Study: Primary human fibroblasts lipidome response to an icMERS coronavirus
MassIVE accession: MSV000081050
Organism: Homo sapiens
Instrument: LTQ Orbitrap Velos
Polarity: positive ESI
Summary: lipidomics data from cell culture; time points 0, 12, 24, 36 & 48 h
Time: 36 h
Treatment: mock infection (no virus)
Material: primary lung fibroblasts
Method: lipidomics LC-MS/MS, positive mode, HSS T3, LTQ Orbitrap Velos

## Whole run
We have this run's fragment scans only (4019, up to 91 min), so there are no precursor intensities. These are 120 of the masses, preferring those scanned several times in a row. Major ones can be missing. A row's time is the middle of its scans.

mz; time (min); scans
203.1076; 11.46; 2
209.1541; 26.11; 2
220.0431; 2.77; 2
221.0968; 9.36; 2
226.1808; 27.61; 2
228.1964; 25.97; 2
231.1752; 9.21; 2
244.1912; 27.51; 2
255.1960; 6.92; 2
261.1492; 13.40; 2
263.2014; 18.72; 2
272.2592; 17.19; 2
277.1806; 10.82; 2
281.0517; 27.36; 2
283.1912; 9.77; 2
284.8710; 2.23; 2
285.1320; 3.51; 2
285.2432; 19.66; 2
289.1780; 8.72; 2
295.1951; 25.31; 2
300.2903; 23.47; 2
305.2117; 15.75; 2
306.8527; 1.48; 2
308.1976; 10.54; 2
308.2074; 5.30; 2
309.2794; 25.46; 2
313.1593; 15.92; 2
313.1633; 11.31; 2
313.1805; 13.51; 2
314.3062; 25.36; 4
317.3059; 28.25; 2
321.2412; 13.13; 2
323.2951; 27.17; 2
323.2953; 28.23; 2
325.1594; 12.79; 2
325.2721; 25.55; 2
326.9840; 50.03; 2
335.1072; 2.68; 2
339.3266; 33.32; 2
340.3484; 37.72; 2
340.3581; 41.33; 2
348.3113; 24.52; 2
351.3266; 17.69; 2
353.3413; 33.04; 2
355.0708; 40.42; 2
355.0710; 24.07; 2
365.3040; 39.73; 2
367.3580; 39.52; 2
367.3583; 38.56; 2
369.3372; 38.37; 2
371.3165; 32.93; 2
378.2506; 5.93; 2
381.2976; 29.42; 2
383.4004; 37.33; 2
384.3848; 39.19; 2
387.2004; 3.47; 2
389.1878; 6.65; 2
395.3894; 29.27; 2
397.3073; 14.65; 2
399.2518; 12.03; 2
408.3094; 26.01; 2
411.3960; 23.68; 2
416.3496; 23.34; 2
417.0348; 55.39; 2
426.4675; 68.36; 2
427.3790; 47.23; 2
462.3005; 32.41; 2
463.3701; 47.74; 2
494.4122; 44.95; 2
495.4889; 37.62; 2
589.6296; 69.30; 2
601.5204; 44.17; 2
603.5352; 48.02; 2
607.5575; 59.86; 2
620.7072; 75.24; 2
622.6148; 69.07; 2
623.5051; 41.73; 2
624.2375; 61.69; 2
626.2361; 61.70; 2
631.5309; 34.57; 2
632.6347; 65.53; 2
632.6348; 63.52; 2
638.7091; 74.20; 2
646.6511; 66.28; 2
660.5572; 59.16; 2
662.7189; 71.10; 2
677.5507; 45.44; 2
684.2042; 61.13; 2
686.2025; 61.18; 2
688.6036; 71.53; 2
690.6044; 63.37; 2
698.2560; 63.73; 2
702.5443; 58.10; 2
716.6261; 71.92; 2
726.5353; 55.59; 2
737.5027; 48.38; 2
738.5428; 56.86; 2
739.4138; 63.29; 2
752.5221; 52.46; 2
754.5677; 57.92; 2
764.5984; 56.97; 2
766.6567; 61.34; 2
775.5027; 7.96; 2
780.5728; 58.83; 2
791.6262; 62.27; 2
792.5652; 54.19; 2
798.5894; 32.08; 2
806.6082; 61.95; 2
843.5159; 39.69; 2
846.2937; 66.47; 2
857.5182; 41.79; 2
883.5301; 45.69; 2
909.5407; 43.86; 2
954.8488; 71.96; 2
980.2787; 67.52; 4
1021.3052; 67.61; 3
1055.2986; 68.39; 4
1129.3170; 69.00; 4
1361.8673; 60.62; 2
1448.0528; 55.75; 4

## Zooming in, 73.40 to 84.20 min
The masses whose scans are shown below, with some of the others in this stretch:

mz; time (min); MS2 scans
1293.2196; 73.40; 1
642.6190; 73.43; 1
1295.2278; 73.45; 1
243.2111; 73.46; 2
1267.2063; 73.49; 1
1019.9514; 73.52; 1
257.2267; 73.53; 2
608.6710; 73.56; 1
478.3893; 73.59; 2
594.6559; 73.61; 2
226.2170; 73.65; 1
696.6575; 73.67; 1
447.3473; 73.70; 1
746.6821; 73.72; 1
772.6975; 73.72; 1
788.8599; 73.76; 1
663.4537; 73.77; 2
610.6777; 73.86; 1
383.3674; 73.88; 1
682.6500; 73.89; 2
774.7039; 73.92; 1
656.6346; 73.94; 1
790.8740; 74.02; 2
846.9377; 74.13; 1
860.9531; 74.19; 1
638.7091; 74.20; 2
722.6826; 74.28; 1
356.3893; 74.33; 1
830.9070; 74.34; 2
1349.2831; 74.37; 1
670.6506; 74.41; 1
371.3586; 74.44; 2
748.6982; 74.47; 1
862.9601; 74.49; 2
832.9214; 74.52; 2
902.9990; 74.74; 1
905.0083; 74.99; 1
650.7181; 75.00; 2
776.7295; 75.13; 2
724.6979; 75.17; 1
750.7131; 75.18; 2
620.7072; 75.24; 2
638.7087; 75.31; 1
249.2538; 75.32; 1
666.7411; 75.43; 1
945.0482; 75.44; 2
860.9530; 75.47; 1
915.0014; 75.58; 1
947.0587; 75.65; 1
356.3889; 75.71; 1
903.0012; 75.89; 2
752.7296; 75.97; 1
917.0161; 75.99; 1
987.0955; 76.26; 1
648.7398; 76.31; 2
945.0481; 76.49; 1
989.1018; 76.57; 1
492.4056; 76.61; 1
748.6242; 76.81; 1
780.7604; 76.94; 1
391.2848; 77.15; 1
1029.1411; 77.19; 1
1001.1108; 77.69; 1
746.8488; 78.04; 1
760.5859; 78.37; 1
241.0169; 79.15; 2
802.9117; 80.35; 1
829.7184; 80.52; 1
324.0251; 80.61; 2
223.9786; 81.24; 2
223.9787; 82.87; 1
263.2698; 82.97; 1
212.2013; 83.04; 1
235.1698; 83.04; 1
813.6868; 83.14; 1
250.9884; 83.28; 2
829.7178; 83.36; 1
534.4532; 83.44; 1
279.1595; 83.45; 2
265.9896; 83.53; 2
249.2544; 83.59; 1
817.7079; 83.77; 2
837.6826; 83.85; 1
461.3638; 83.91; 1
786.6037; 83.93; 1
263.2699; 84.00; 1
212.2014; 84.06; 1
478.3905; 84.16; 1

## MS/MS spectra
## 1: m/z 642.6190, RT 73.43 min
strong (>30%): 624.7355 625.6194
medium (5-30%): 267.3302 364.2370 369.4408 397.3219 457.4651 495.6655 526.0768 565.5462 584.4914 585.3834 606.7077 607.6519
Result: Ion formula probably C43H80NO2+. This scan alone may not settle the call.

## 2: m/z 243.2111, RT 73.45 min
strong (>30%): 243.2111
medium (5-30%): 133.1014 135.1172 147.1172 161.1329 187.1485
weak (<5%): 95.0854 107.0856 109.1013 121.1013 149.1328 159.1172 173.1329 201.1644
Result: Composition C18H27+; not identified further.
Peaks:
  m/z 95.0854 C7H11+
  m/z 107.0856 C8H11+
  m/z 109.1013 C8H13+
  m/z 121.1013 C9H13+
  m/z 133.1014 C10H13+
  m/z 135.1172 C10H15+
  m/z 147.1172 C11H15+
  m/z 149.1328 C11H17+
  m/z 159.1172 C12H15+
  m/z 161.1329 C12H17+
  m/z 173.1329 C13H17+
  m/z 187.1485 C14H19+
  m/z 201.1644 C15H21+
  m/z 243.2111 C18H27+ precursor

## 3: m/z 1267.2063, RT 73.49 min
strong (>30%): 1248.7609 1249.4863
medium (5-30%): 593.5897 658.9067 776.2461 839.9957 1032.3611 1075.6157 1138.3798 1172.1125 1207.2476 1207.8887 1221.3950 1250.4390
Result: Ion formula probably C86H156NO4+. Another ion of the same compound would help confirm this. Much of the strong signal is not assigned to this ion.

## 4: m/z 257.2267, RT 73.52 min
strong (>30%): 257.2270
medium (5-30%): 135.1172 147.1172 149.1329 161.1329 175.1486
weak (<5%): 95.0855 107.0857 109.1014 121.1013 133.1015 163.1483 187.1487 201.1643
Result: Composition C19H29+; not identified further. Class: Steroids and steroid derivatives.
Peaks:
  m/z 95.0855 C7H11+
  m/z 107.0857 C8H11+
  m/z 109.1014 C8H13+
  m/z 121.1013 C9H13+
  m/z 133.1015 C10H13+
  m/z 135.1172 C10H15+
  m/z 147.1172 C11H15+
  m/z 149.1329 C11H17+
  m/z 161.1329 C12H17+
  m/z 163.1483 C12H19+
  m/z 175.1486 C13H19+
  m/z 187.1487 C14H19+
  m/z 201.1643 C15H21+
  m/z 257.2270 C19H29+ precursor
Possible structures (probability):
  Androstane-3,17-diol, CC12CCC3C(CCC4CC(O)CCC43C)C1CCC2O as [M+H-2H2O]+, p=17%
  CC12CCCC1C1CC=C3CC(O)CCC3(C)C1CC2 as [M+H-H2O]+, p=9%
  CC12CCCC=C1CCC1C2CCC2(C)C(O)CCC12 as [M+H-H2O]+, p=9%
  none of these, p=65%

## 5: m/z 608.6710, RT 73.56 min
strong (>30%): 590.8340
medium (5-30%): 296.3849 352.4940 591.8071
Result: Ion formula probably C41H86NO+. This scan alone may not settle the call.

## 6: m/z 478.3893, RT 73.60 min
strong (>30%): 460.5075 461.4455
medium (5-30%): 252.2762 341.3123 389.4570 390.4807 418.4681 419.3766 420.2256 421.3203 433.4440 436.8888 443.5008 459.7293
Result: Ion formula probably C29H52NO4+. This scan alone may not settle the call. Much of the strong signal is not assigned to this ion.

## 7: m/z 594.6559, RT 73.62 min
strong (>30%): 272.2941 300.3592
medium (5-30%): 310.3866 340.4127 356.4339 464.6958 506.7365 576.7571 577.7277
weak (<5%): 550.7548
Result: Composition C40H84NO+; not identified further. This scan alone may not settle the call. Much of the strong signal is not assigned to this ion.

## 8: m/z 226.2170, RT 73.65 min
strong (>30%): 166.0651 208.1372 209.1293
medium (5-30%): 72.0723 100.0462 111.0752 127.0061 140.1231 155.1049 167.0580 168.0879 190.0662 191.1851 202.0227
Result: Ion formula probably C14H28NO+. This scan alone may not settle the call. Much of the strong signal is not assigned to this ion.

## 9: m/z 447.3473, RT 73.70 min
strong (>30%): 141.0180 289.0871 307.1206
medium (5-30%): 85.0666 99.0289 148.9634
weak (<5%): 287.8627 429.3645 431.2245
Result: Ion formula probably C28H47O4+. Much of the strong signal is not assigned to this ion.

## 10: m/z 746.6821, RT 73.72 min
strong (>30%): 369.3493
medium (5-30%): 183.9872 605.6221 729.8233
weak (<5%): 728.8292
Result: Ion formula probably C51H88NO2+.

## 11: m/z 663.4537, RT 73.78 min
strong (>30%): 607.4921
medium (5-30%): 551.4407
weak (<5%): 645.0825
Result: Composition C42H64O4P+; not identified further. This scan alone may not settle the call. Much of the strong signal is not assigned to this ion.

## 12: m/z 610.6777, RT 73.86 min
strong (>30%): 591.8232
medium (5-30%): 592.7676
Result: Reads as inorganic or metal-containing ion. This scan alone may not settle the call.

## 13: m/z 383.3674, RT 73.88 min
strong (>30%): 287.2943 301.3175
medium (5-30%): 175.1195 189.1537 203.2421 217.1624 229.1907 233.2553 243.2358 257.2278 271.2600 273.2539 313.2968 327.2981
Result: Ion formula probably C28H47+. This scan alone may not settle the call. Much of the strong signal is not assigned to this ion.

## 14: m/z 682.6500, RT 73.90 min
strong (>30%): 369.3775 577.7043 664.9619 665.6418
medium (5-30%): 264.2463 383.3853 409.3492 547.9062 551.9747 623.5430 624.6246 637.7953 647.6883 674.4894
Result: Ion formula probably C46H84NO2+. This scan alone may not settle the call.

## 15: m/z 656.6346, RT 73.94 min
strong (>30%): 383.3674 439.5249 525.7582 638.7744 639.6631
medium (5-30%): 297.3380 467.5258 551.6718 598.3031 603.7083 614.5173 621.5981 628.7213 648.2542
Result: Neutral losses: H2O + NH3 to 621.5981.

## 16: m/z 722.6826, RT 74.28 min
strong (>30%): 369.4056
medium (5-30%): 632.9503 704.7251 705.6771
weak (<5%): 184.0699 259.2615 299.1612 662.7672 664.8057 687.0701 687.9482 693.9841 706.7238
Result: Ion formula probably C49H88NO2+. This scan alone may not settle the call.

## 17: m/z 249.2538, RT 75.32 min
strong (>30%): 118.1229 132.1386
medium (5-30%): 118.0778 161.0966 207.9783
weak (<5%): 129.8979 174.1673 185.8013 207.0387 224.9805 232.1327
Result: Small ions: 132.1386 C7H18NO+, 118.1229 C6H16NO+.

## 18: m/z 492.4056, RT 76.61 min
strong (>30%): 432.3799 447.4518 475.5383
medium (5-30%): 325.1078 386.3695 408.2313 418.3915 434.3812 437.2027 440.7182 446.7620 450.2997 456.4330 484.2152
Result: Ion formula probably C30H54NO4+. Much of the strong signal is not assigned to this ion.

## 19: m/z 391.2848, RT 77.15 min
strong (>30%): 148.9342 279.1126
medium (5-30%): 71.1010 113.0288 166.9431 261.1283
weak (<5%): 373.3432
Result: Ion formula probably C24H39O4+. This scan alone may not settle the call. Much of the strong signal is not assigned to this ion.

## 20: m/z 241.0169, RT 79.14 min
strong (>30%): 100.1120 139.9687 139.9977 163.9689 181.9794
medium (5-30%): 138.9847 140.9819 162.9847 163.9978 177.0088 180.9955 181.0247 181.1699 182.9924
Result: Probably not a sample metabolite as such: calcium adduct ion, CaC4H13N2O5S+.

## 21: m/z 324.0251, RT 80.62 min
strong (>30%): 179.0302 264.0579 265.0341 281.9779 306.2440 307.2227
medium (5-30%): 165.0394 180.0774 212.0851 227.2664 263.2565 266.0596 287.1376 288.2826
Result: Neutral losses: C3H6 to 281.9779.

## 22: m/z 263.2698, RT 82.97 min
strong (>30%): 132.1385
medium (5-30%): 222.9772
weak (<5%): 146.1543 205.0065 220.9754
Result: Ion formula probably C14H35N2O2+.
Peaks:
  m/z 132.1385 C7H18NO+

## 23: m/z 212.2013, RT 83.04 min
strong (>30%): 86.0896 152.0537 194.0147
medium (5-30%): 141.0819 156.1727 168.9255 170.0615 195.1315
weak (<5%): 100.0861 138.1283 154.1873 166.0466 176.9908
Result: Ion formula probably C13H26NO+. Much of the strong signal is not assigned to this ion.

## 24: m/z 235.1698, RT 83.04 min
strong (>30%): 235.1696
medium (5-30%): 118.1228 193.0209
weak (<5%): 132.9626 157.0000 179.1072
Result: Neutral losses: C4H8 to 179.1072.

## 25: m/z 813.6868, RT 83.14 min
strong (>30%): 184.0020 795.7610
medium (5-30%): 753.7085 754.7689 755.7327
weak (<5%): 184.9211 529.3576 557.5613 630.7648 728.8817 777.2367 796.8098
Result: Composition C47H94N2O6P+; not identified further. This scan alone may not settle the call.

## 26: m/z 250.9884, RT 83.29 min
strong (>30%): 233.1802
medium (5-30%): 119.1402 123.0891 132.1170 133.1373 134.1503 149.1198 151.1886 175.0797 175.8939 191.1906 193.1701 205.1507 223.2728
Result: Reads as inorganic or metal-containing ion. This scan alone may not settle the call.

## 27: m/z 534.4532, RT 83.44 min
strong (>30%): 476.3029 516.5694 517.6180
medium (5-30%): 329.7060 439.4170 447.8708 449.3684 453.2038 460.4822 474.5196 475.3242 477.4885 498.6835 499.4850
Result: Ion formula probably C33H60NO4+. This scan alone may not settle the call.

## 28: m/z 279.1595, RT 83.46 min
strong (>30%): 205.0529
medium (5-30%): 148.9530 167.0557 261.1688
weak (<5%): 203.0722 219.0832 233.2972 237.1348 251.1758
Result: Composition C16H23O4+; not identified further. This scan alone may not settle the call. Much of the strong signal is not assigned to this ion.

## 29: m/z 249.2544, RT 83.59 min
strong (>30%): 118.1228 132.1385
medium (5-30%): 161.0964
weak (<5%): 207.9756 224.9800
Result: Small ions: 132.1385 C7H18NO+, 118.1228 C6H16NO+.

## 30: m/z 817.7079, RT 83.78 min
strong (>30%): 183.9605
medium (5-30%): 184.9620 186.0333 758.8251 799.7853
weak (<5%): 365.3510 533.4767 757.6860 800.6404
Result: Ion formula probably C47H96N2O6P+. The selected precursor is its M+2 isotope peak.

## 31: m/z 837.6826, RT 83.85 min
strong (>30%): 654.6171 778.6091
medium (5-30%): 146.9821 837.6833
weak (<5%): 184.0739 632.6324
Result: Likely the lipid SM 42:1;O2 (C47H95N2O6P, [M+Na]+).
Peaks:
  m/z 146.9821 C2H5NaO4P+
  m/z 654.6171 C42H81NNaO2+
  m/z 778.6091 C44H86NNaO6P+
  m/z 837.6833 C47H95N2NaO6P+ precursor

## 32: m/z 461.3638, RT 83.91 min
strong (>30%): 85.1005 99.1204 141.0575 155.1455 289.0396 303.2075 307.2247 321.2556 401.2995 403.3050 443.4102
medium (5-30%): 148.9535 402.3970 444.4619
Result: Composition C29H49O4+; not identified further. This scan alone may not settle the call. Much of the strong signal is not assigned to this ion.

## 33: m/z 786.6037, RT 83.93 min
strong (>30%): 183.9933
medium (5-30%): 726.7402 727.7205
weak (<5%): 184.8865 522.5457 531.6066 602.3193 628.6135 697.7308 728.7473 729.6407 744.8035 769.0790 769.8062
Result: Ion formula probably C44H85NO8P+. This scan alone may not settle the call.
Peaks:
  m/z 183.9933 C7H5O4P+•

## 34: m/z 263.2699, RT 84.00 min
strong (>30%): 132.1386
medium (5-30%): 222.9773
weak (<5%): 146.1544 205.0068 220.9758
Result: Ion formula probably C14H35N2O2+.
Peaks:
  m/z 132.1386 C7H18NO+

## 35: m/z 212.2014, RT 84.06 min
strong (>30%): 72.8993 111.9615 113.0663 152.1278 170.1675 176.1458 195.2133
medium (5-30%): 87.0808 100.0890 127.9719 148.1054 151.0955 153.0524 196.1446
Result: Ion formula probably C13H26NO+. Much of the strong signal is not assigned to this ion.

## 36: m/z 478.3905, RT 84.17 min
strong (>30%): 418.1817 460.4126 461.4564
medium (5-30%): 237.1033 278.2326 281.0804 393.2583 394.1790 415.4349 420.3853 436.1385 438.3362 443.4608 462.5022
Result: Ion formula probably C29H52NO4+. Much of the strong signal is not assigned to this ion.

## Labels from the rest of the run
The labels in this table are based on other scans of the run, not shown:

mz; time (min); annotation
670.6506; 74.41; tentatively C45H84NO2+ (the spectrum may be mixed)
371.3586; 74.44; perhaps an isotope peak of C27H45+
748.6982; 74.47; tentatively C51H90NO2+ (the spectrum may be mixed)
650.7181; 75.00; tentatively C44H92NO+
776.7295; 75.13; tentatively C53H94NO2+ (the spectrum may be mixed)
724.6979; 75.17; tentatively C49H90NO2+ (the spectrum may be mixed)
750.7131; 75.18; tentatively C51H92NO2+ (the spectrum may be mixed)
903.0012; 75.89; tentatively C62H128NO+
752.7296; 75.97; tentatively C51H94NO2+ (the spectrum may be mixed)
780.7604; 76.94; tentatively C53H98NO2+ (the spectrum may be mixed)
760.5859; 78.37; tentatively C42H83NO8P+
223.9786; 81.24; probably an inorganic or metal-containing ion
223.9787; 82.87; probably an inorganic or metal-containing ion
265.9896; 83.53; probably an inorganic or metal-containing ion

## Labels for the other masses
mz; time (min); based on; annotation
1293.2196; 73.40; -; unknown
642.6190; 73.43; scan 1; tentatively C43H80NO2+
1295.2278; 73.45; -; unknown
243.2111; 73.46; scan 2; C18H27+
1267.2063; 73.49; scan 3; tentatively C86H156NO4+ (the spectrum may be mixed)
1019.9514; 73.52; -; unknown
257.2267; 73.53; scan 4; C19H29+
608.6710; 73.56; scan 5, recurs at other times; tentatively C41H86NO+ (perhaps background, or a peak's tail)
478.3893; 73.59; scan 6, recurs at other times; tentatively C29H52NO4+ (the spectrum may be mixed) (perhaps background, or a peak's tail)
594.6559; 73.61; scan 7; probably C40H84NO+ (the spectrum may be mixed)
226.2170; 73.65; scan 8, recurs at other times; tentatively C14H28NO+ (the spectrum may be mixed) (perhaps background, or a peak's tail)
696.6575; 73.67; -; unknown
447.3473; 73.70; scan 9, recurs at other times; tentatively C28H47O4+ (the spectrum may be mixed) (perhaps background, or a peak's tail)
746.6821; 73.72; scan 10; tentatively C51H88NO2+
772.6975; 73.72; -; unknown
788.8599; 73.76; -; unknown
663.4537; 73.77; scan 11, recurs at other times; probably C42H64O4P+ (the spectrum may be mixed) (perhaps background, or a peak's tail)
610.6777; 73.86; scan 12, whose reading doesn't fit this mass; unknown
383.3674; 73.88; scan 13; tentatively C28H47+ (the spectrum may be mixed)
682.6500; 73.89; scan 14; tentatively C46H84NO2+
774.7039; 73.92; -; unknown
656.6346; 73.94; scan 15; unknown
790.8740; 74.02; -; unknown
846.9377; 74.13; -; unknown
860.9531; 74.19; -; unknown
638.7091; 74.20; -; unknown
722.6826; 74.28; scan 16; tentatively C49H88NO2+
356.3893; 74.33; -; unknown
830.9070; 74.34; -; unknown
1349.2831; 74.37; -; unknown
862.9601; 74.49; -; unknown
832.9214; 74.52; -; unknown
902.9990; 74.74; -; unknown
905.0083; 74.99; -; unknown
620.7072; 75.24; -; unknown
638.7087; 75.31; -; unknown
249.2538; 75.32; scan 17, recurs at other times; unknown (perhaps background, or a peak's tail)
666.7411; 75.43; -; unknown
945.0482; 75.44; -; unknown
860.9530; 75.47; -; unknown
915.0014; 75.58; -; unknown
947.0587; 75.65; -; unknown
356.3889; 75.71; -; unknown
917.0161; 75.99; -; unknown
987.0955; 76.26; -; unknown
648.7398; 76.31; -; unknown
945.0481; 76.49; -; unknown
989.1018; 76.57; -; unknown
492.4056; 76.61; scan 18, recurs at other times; tentatively C30H54NO4+ (the spectrum may be mixed) (perhaps background, or a peak's tail)
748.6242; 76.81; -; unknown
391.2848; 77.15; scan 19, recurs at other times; tentatively C24H39O4+ (the spectrum may be mixed) (perhaps background, or a peak's tail)
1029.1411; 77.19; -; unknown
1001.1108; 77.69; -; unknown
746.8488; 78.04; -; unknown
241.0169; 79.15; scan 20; probably a calcium adduct ion
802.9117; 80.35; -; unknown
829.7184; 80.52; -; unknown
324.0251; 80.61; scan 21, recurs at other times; unknown (perhaps background, or a peak's tail)
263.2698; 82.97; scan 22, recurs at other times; tentatively C14H35N2O2+ (perhaps background, or a peak's tail)
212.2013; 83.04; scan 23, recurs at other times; tentatively C13H26NO+ (the spectrum may be mixed) (perhaps background, or a peak's tail)
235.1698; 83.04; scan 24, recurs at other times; unknown (perhaps background, or a peak's tail)
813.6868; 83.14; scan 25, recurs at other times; probably C47H94N2O6P+ (perhaps background, or a peak's tail)
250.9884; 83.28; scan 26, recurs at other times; probably an inorganic or metal-containing ion (perhaps background, or a peak's tail)
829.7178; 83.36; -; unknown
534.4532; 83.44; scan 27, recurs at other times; tentatively C33H60NO4+ (perhaps background, or a peak's tail)
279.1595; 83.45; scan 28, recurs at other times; probably C16H23O4+ (the spectrum may be mixed) (perhaps background, or a peak's tail)
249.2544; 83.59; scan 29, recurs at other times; unknown (perhaps background, or a peak's tail)
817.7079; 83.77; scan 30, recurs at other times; perhaps an isotope peak of C47H96N2O6P+ (perhaps background, or a peak's tail)
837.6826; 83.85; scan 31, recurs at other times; likely SM 42:1;O2, C47H95N2O6P [M+Na]+ (perhaps background, or a peak's tail)
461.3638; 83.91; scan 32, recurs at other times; probably C29H49O4+ (the spectrum may be mixed) (perhaps background, or a peak's tail)
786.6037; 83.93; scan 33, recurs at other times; tentatively C44H85NO8P+ (perhaps background, or a peak's tail)
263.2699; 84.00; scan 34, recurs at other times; tentatively C14H35N2O2+ (perhaps background, or a peak's tail)
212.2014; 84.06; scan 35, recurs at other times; tentatively C13H26NO+ (the spectrum may be mixed) (perhaps background, or a peak's tail)
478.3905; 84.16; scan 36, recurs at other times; tentatively C29H52NO4+ (the spectrum may be mixed) (perhaps background, or a peak's tail)